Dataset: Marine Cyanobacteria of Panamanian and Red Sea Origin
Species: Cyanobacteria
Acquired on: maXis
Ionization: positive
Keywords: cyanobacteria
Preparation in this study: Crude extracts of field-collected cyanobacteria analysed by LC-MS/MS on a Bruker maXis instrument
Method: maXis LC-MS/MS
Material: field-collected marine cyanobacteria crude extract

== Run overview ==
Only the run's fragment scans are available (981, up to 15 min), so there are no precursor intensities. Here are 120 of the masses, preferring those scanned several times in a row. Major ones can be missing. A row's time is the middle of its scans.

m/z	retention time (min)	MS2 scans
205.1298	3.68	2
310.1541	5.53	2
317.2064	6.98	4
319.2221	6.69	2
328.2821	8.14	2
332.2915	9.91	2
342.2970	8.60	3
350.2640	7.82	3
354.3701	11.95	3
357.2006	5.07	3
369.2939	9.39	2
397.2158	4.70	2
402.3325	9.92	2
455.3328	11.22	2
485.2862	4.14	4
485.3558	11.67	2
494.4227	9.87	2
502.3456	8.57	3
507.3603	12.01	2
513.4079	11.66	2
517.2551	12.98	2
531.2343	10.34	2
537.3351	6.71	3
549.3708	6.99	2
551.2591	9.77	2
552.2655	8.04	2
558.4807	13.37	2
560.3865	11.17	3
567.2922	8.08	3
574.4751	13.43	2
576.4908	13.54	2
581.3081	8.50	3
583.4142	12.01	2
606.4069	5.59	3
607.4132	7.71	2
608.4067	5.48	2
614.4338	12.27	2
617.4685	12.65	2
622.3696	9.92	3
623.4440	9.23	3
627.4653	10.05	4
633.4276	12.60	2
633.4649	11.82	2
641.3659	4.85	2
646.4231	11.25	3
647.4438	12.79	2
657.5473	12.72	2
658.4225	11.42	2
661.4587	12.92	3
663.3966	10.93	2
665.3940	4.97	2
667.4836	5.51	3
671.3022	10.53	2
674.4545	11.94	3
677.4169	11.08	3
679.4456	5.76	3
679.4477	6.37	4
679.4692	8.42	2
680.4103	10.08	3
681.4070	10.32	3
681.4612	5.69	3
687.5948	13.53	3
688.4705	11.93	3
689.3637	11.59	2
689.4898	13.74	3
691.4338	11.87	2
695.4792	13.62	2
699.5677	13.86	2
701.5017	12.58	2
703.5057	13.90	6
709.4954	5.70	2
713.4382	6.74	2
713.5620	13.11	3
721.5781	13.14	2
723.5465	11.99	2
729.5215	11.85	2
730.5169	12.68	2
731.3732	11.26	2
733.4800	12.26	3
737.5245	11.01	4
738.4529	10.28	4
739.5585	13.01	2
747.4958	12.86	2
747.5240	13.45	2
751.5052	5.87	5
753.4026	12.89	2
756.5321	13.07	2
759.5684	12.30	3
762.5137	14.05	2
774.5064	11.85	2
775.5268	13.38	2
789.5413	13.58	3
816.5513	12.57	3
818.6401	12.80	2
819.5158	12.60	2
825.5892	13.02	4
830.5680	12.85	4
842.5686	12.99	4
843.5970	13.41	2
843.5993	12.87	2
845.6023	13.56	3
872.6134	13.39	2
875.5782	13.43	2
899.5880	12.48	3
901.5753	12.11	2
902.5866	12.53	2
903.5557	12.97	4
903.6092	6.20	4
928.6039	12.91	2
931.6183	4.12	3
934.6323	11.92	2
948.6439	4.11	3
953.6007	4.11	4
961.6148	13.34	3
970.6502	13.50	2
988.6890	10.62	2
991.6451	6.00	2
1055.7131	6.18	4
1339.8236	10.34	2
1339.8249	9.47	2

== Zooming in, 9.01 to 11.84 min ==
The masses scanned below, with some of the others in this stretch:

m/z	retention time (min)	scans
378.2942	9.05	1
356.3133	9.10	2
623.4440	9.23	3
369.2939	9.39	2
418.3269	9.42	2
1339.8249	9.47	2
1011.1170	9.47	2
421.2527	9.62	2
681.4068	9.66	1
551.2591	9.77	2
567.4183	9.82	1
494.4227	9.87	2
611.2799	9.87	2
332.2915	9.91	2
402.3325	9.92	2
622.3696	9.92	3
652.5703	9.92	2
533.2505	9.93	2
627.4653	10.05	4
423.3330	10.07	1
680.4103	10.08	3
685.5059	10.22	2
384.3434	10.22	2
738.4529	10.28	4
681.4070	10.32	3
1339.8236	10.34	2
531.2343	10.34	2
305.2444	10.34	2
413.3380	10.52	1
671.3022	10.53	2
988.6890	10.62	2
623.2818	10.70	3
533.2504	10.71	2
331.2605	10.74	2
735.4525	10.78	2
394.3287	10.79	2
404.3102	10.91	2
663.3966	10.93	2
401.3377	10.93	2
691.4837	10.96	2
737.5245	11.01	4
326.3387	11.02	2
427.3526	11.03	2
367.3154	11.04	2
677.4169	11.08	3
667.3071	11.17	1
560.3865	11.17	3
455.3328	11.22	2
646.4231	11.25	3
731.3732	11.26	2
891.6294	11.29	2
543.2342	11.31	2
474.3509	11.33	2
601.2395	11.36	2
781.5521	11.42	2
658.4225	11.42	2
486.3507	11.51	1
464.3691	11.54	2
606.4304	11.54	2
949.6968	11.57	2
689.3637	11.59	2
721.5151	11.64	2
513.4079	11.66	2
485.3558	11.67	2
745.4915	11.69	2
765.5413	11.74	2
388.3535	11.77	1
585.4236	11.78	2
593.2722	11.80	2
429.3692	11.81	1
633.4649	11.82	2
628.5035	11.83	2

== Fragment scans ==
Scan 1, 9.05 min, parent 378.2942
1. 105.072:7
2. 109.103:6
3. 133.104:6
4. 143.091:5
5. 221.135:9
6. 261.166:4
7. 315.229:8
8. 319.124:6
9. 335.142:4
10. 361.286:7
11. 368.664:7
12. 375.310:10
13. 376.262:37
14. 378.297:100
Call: Tentative composition C21H41NNaO3+. Another ion of the same compound would help confirm this.

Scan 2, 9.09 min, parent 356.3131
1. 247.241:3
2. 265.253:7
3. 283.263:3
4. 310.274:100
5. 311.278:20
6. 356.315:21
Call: Ion C21H42NO3+, likely [M+H]+ of C21H41NO3; structure open. (p = 0.90).
Peaks:
- 356.315 C21H42NO3+ (precursor)
- 310.274 C19H36NO2+ (C2H6O lost)
- 265.253 C18H33O+ (C3H9NO2 lost)

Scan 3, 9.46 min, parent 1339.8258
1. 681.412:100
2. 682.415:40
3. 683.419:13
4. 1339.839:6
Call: Ion formula C84H116NaO12+; adduct and structure open. Some main peaks are unassigned, so the spectrum may be mixed.

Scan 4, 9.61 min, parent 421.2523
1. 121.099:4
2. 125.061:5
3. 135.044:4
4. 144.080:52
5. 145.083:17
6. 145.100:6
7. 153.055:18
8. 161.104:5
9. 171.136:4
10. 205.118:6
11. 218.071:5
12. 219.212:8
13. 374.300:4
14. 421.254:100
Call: Likely CC(C=CC=C(C)c1cc(C(C)(C)C)cc(C(C)(C)C)c1OCC(F)F)=CC(=O)O (C25H34F2O3, [M+H]+). This scan alone may not settle the call. (p = 0.80).
Peaks:
- 421.254 C25H35F2O3+ (precursor)
- 153.055 C8H9O3+
- 145.100 C11H13+
Candidates for C25H34F2O3 [M+H]+, with the chance of each:
- CC(C=CC=C(C)c1cc(C(C)(C)C)cc(C(C)(C)C)c1OCC(F)F)=CC(=O)O: 80%
- not listed: 20%

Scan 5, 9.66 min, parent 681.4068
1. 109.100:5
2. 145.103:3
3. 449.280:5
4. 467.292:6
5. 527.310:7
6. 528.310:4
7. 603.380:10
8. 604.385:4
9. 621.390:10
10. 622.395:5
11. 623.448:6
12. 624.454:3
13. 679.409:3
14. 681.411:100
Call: Tentative composition C42H58NaO6+. This spectrum alone may not be enough to confirm it. (p = 0.53).
Peaks:
- 621.390 C40H54NaO4+ (C2H4O2 lost)
- 145.103 C11H13+
Candidates for C42H58O6 [M+Na]+, with the chance of each:
- Fucoxanthin, CC(=O)OC1CC(C)(C)C(=C=CC(C)=CC=CC(C)=CC=CC=C(C)C=CC=C(C)C(=O)CC23OC2(C)CC(O)CC3(C)C)C(C)(O)C1: 31%
- CC(=O)OC1CC(C)(C)C(=CCC(C)=CC=CC(C)=CC=CC=C(C)C=CC=C(C)C(=O)CC23OC2(C)CC(O)C2CC23C)C(C)(O)C1: 3%
- not listed: 66%

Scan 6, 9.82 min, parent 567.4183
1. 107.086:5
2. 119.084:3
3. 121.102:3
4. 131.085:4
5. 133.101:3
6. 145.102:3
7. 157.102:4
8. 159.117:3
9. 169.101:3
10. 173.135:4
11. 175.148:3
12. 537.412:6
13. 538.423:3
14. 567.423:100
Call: Tentative composition C40H55O2+. (p = 0.89).
Peaks:
- 567.423 C40H55O2+ (precursor)
- 537.412 C39H53O+ (CH2O lost)
- 175.148 C13H19+
- 169.101 C13H13+
- 159.117 C12H15+
- 157.102 C12H13+
- 145.102 C11H13+
- 133.101 C10H13+
- 131.085 C10H11+
- 121.102 C9H13+
- 119.084 C9H11+
- 107.086 C8H11+

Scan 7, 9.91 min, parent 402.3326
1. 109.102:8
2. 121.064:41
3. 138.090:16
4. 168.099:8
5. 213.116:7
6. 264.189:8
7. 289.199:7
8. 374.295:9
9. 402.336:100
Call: Ion C26H44NO2+, likely [M+H]+ of C26H43NO2; structure open. (p = 0.72).
Peaks:
- 402.336 C26H44NO2+ (precursor)
- 138.090 C8H12NO+
- 121.064 C8H9O+
- 109.102 C8H13+

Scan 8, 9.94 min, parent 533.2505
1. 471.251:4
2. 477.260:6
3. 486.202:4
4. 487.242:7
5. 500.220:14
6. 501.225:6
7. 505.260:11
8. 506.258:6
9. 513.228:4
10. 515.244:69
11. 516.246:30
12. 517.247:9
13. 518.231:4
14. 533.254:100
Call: Tentative composition C33H33N4O3+. (p = 0.60).
Peaks:
- 533.254 C33H33N4O3+ (precursor)
- 515.244 C33H31N4O2+ (H2O lost)
- 505.260 C32H33N4O2+ (CO lost)
- 477.260 C31H33N4O+ (C2O2 lost)
- 471.251 C32H31N4+ (CH2O3 lost)

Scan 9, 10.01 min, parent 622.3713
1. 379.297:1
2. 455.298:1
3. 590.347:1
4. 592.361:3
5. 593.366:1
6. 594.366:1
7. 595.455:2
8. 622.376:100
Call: Tentative composition C35H53NNaO7+. (p = 0.63).
Peaks:
- 622.376 C35H53NNaO7+ (precursor)
- 592.361 C34H51NNaO6+ (CH2O lost)
- 590.347 C34H49NNaO6+ (CH4O lost)

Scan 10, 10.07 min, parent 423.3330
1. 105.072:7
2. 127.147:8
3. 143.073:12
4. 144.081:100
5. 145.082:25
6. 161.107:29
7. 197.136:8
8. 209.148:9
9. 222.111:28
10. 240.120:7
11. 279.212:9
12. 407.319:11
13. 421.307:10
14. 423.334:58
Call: Probably FA 18:2 amide of tryptamine, C28H42N2O, as [M+H]+. (p = 0.72).
Peaks:
- 423.334 C28H43N2O+ (precursor)
- 279.212 C21H27+
- 161.107 C10H13N2+
- 144.081 C10H10N+
- 127.147 C9H19+
- 105.072 C8H9+

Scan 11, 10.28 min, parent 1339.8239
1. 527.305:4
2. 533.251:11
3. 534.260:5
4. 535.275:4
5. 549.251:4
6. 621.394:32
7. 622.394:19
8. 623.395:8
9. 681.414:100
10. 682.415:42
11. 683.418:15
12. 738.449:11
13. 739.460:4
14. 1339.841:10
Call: Ion formula C84H116NaO12+; adduct and structure open. Some main peaks are unassigned, so the spectrum may be mixed.

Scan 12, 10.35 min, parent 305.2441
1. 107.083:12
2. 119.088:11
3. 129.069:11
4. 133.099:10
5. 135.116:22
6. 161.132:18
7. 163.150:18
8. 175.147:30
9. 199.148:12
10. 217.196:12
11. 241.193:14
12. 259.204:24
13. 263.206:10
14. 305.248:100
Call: Tentative composition C20H33O2+. (p = 0.55).
Peaks:
- 305.248 C20H33O2+ (precursor)
- 259.204 C18H27O+ (C2H6O lost)
- 241.193 C18H25+
- 217.196 C16H25+ (C4H8O2 lost)
- 175.147 C13H19+
- 163.150 C12H19+
- 161.132 C12H17+
- 135.116 C10H15+
- 129.069 C10H9+

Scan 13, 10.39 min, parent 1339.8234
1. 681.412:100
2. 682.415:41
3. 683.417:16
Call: Ion formula C84H116NaO12+; adduct and structure open. Some main peaks are unassigned, so the spectrum may be mixed.

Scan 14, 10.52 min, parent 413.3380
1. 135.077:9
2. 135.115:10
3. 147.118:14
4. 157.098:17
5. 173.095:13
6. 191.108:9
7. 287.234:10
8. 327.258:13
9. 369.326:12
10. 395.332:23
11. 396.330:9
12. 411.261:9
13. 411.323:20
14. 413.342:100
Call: Tentative composition C28H45O2+.

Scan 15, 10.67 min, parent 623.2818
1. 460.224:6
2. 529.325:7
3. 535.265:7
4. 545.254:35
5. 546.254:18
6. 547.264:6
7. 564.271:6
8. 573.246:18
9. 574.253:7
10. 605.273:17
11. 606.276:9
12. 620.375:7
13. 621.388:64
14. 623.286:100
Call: Ion C36H39N4O6+, likely [M+H]+ of C36H38N4O6; structure open. This scan alone may not settle the call. (p = 0.80).
Peaks:
- 623.286 C36H39N4O6+ (precursor)
- 605.273 C36H37N4O5+ (H2O lost)
- 573.246 C35H33N4O4+
- 546.254 C31H36N3O6+ (C5H3N lost)
- 545.254 C34H33N4O3+ (C2H6O3 lost)

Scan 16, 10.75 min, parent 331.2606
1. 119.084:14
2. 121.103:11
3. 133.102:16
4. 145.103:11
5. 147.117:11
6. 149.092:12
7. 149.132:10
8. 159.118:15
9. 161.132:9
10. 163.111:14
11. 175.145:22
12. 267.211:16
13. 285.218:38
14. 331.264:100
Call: Ion formula C22H35O2+; adduct and structure open. (p = 1.00). Likely class: Fatty Acyls.
Peaks:
- 331.264 C22H35O2+ (precursor)
- 285.218 C20H29O+ (C2H6O lost)
- 267.211 C20H27+
- 163.111 C11H15O+
- 161.132 C12H17+
- 159.118 C12H15+
- 149.132 C11H17+
- 147.117 C11H15+
- 145.103 C11H13+
- 133.102 C10H13+
- 121.103 C9H13+

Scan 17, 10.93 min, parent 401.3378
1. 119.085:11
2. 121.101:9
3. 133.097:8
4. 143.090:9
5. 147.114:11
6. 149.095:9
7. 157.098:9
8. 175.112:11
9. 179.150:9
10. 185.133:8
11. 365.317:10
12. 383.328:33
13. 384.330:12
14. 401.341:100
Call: Tentative composition C27H45O2+.

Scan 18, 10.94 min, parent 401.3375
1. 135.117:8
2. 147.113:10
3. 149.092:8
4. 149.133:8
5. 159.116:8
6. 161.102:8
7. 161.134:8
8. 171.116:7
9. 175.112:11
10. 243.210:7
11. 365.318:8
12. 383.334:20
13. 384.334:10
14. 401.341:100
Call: Tentative composition C27H45O2+. (p = 0.84).
Peaks:
- 401.341 C27H45O2+ (precursor)
- 383.334 C27H43O+ (H2O lost)
- 365.318 C27H41+ (2 H2O lost)
- 243.210 C18H27+
- 175.112 C12H15O+
- 171.116 C13H15+
- 161.134 C12H17+
- 159.116 C12H15+
- 149.133 C11H17+
- 135.117 C10H15+
Candidates for C27H44O2 [M+H]+, with the chance of each:
- 7-Oxocholesterol, CC(C)CCCC(C)C1CCC2C3C(=O)C=C4CC(O)CCC4(C)C3CCC12C: 16%
- alfacalcidol, C=C1C(=CC=C2CCCC3(C)C2CCC3C(C)CCCC(C)C)CC(O)CC1O: 9%
- 7-Dehydrocholesterol 5,6-oxide, CC(C)CCCC(C)C1CCC2C3=CC4OC45CC(O)CCC5(C)C3CCC21C: 3%
- not listed: 72%

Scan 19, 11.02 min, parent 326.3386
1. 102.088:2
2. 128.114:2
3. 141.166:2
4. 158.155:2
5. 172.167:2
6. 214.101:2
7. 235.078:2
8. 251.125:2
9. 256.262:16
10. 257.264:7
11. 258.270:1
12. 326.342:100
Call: Tentative composition C21H44NO+. This scan alone may not settle the call.

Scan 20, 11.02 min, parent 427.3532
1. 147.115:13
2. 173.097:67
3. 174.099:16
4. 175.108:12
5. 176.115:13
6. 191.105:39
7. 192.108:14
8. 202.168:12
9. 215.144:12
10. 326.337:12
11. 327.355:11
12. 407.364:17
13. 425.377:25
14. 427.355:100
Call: Tentative composition C29H47O2+.

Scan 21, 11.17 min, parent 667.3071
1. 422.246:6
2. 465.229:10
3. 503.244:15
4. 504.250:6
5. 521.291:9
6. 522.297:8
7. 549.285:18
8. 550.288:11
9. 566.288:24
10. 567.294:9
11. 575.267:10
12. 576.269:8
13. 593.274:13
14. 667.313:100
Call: Ion C38H43N4O7+, likely [M+H]+ of C38H42N4O7; structure open. (p = 0.91).
Peaks:
- 667.313 C38H43N4O7+ (precursor)
- 593.274 C35H37N4O5+ (C3H6O2 lost)
- 575.267 C35H35N4O4+ (C3H8O3 lost)
Candidates for C38H42N4O7 [M+H]+, with the chance of each:
- C=Cc1c(C)c2cc3nc(c4c5nc(cc6[nH]c(cc1[nH]2)c(C)c6CC)C(C)=C5C(=O)OC4(O)C(=O)OCC)C(CCC(=O)OCC)C3C: 44%
- COC(=O)CCC1=C(C)C2=NC1=CC1=NC(=Cc3[nH]c(c(=C(C)O)c3C)=CC3=NC(=C2)C(CCC(=O)OC)=C3C)C(C)=C1CCC(=O)OC: 6%
- CCOC(=O)CC(O)=c1c(C)c2[nH]c1=CC1=NC(=CC3=NC(=CC4=NC(=C2)C(C)=C4CCC(=O)OC)C(CCC(=O)OC)=C3C)C(C)=C1C: 4%
- not listed: 46%

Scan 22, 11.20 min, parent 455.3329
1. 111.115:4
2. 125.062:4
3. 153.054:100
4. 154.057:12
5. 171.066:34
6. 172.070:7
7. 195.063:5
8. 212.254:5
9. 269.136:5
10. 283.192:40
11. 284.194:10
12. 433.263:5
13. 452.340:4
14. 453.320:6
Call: Tentative composition C26H47O6+. Another ion of the same compound would help confirm this. (p = 0.70).
Peaks:
- 283.192 C16H27O4+
- 269.136 C14H21O5+
- 195.063 C10H11O4+
- 171.066 C8H11O4+
- 153.054 C8H9O3+

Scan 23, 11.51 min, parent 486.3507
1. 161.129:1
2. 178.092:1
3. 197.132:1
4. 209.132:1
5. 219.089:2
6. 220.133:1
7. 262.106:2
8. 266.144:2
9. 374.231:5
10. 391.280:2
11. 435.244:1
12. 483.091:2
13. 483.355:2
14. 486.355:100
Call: Tentative composition C28H49NNaO4+. Another ion of the same compound would help confirm this. (p = 0.79).
Peaks:
- 486.355 C28H49NNaO4+ (precursor)
- 374.231 C20H33NNaO4+

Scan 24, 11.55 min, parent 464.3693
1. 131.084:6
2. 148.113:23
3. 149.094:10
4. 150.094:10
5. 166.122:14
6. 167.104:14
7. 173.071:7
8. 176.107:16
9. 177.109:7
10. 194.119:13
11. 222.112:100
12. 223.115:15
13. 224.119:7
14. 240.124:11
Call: Ion formula C28H50NO4+; adduct and structure open. (p = 0.93).
Peaks:
- 240.124 C12H18NO4+
- 222.112 C12H16NO3+
- 194.119 C11H16NO2+
- 176.107 C11H14NO+
- 166.122 C10H16NO+
- 148.113 C10H14N+
- 131.084 C10H11+

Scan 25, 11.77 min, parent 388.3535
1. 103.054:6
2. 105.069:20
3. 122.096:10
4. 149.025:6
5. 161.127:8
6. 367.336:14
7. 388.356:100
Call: Ion formula C26H46NO+; adduct and structure open. (p = 0.92).
Peaks:
- 388.356 C26H46NO+ (precursor)
- 122.096 C8H12N+
- 105.069 C8H9+
- 103.054 C8H7+
Candidates for C26H45NO [M+H]+, with the chance of each:
- N-(2-phenylethyl)octadecanamide, CCCCCCCCCCCCCCCCCC(=O)NCCc1ccccc1 (in silico): 13%
- not listed: 87%

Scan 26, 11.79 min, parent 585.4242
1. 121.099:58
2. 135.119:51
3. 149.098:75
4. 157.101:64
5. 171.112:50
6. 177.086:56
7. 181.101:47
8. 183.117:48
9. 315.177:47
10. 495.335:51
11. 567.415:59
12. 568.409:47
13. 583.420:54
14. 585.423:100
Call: Tentative composition C35H57N2O5+. (p = 0.66).
Peaks:
- 585.423 C35H57N2O5+ (precursor)
- 567.415 C35H55N2O4+ (H2O lost)
- 315.177 C23H23O+
- 183.117 C14H15+
- 181.101 C14H13+
- 177.086 C6H13N2O4+
- 171.112 C8H15N2O2+
- 157.101 C12H13+
- 149.098 C10H13O+

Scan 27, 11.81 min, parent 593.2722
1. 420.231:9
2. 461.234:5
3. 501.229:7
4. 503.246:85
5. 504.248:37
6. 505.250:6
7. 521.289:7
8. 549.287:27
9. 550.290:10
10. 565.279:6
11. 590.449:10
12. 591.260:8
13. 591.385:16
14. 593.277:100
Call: Tentative composition C35H37N4O5+. (p = 0.59).
Peaks:
- 593.277 C35H37N4O5+ (precursor)
- 565.279 C34H37N4O4+ (CO lost)
- 549.287 C34H37N4O3+ (CO2 lost)
- 521.289 C33H37N4O2+ (C2O3 lost)
- 503.246 C32H31N4O2+ (C3H6O3 lost)
- 501.229 C32H29N4O2+ (C3H8O3 lost)
- 461.234 C30H29N4O+
Candidates for C35H36N4O5 [M+H]+, with the chance of each:
- C=Cc1c(C)c2cc3nc(c4c5[nH]c(cc6nc(cc1[nH]2)C(C)=C6CC)c(C)c5C(=O)OC4=O)C(CCC(=O)OCC)C3C (in silico): 10%
- not listed: 90%

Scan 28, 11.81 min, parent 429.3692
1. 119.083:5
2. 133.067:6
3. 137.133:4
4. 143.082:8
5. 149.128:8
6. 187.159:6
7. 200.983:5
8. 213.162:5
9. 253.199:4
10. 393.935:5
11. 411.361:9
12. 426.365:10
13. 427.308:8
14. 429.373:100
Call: Tentative composition C29H49O2+. This scan alone may not settle the call.

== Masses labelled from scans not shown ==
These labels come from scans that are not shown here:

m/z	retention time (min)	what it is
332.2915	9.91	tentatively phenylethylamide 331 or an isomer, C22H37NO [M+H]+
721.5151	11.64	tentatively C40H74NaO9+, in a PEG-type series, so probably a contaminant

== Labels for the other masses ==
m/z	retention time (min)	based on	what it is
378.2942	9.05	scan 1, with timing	probably [M+Na]+ of the molecule that gives 356.3133 (C21H41NO3)
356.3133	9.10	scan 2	probably C21H41NO3 [M+H]+
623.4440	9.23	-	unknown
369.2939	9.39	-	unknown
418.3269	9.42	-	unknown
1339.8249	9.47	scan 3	probably C84H116NaO12+ (the spectrum may be mixed)
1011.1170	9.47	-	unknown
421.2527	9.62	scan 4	likely CC(C=CC=C(C)c1cc(C(C)(C)C)cc(C(C)(C)C)c1OCC(F)F)=CC(=O)O, C25H34F2O3 [M+H]+
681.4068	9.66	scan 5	tentatively C42H58NaO6+
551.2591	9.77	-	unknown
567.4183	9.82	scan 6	tentatively C40H55O2+
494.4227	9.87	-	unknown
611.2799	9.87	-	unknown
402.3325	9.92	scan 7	probably C26H43NO2 [M+H]+
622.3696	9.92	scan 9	tentatively C35H53NNaO7+
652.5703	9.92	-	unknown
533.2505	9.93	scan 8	tentatively C33H33N4O3+
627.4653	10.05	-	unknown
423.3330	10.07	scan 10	likely FA 18:2 amide of tryptamine, C28H42N2O [M+H]+
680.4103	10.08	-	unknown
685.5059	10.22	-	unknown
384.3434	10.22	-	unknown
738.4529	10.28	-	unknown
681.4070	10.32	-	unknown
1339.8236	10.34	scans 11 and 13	probably C84H116NaO12+ (the spectrum may be mixed)
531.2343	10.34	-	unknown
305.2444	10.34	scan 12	tentatively C20H33O2+
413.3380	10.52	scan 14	tentatively C28H45O2+
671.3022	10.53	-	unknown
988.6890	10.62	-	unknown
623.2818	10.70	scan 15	probably C36H38N4O6 [M+H]+
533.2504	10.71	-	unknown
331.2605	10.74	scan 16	C22H35O2+
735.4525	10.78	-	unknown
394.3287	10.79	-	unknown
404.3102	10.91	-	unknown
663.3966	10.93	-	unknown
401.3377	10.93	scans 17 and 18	tentatively C27H45O2+
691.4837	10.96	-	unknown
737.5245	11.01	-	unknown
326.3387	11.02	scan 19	tentatively C21H44NO+
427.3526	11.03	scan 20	tentatively C29H47O2+
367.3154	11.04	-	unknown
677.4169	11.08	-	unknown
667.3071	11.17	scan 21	probably C38H42N4O7 [M+H]+
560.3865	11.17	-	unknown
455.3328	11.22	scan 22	tentatively C26H47O6+
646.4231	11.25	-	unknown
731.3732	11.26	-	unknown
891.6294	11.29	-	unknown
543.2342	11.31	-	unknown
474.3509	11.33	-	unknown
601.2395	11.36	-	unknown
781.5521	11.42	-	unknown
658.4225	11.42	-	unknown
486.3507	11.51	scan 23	tentatively C28H49NNaO4+
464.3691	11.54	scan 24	C28H50NO4+
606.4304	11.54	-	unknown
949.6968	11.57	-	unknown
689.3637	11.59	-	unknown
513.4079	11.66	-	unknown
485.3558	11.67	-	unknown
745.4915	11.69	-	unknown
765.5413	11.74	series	probably a PEG-type polymer or detergent, in a series with steps of C2H4O
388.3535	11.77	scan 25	C26H46NO+
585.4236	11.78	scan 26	tentatively C35H57N2O5+
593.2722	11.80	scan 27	tentatively C35H37N4O5+
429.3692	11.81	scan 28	tentatively C29H49O2+
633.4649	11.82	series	probably a PEG-type polymer or detergent, in a series with steps of C2H4O
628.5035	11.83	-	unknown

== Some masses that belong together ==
- At 9.10 min, 2 masses probably come from one molecule, C21H41NO3: 356.3133 [M+H]+ and 378.2942 [M+Na]+.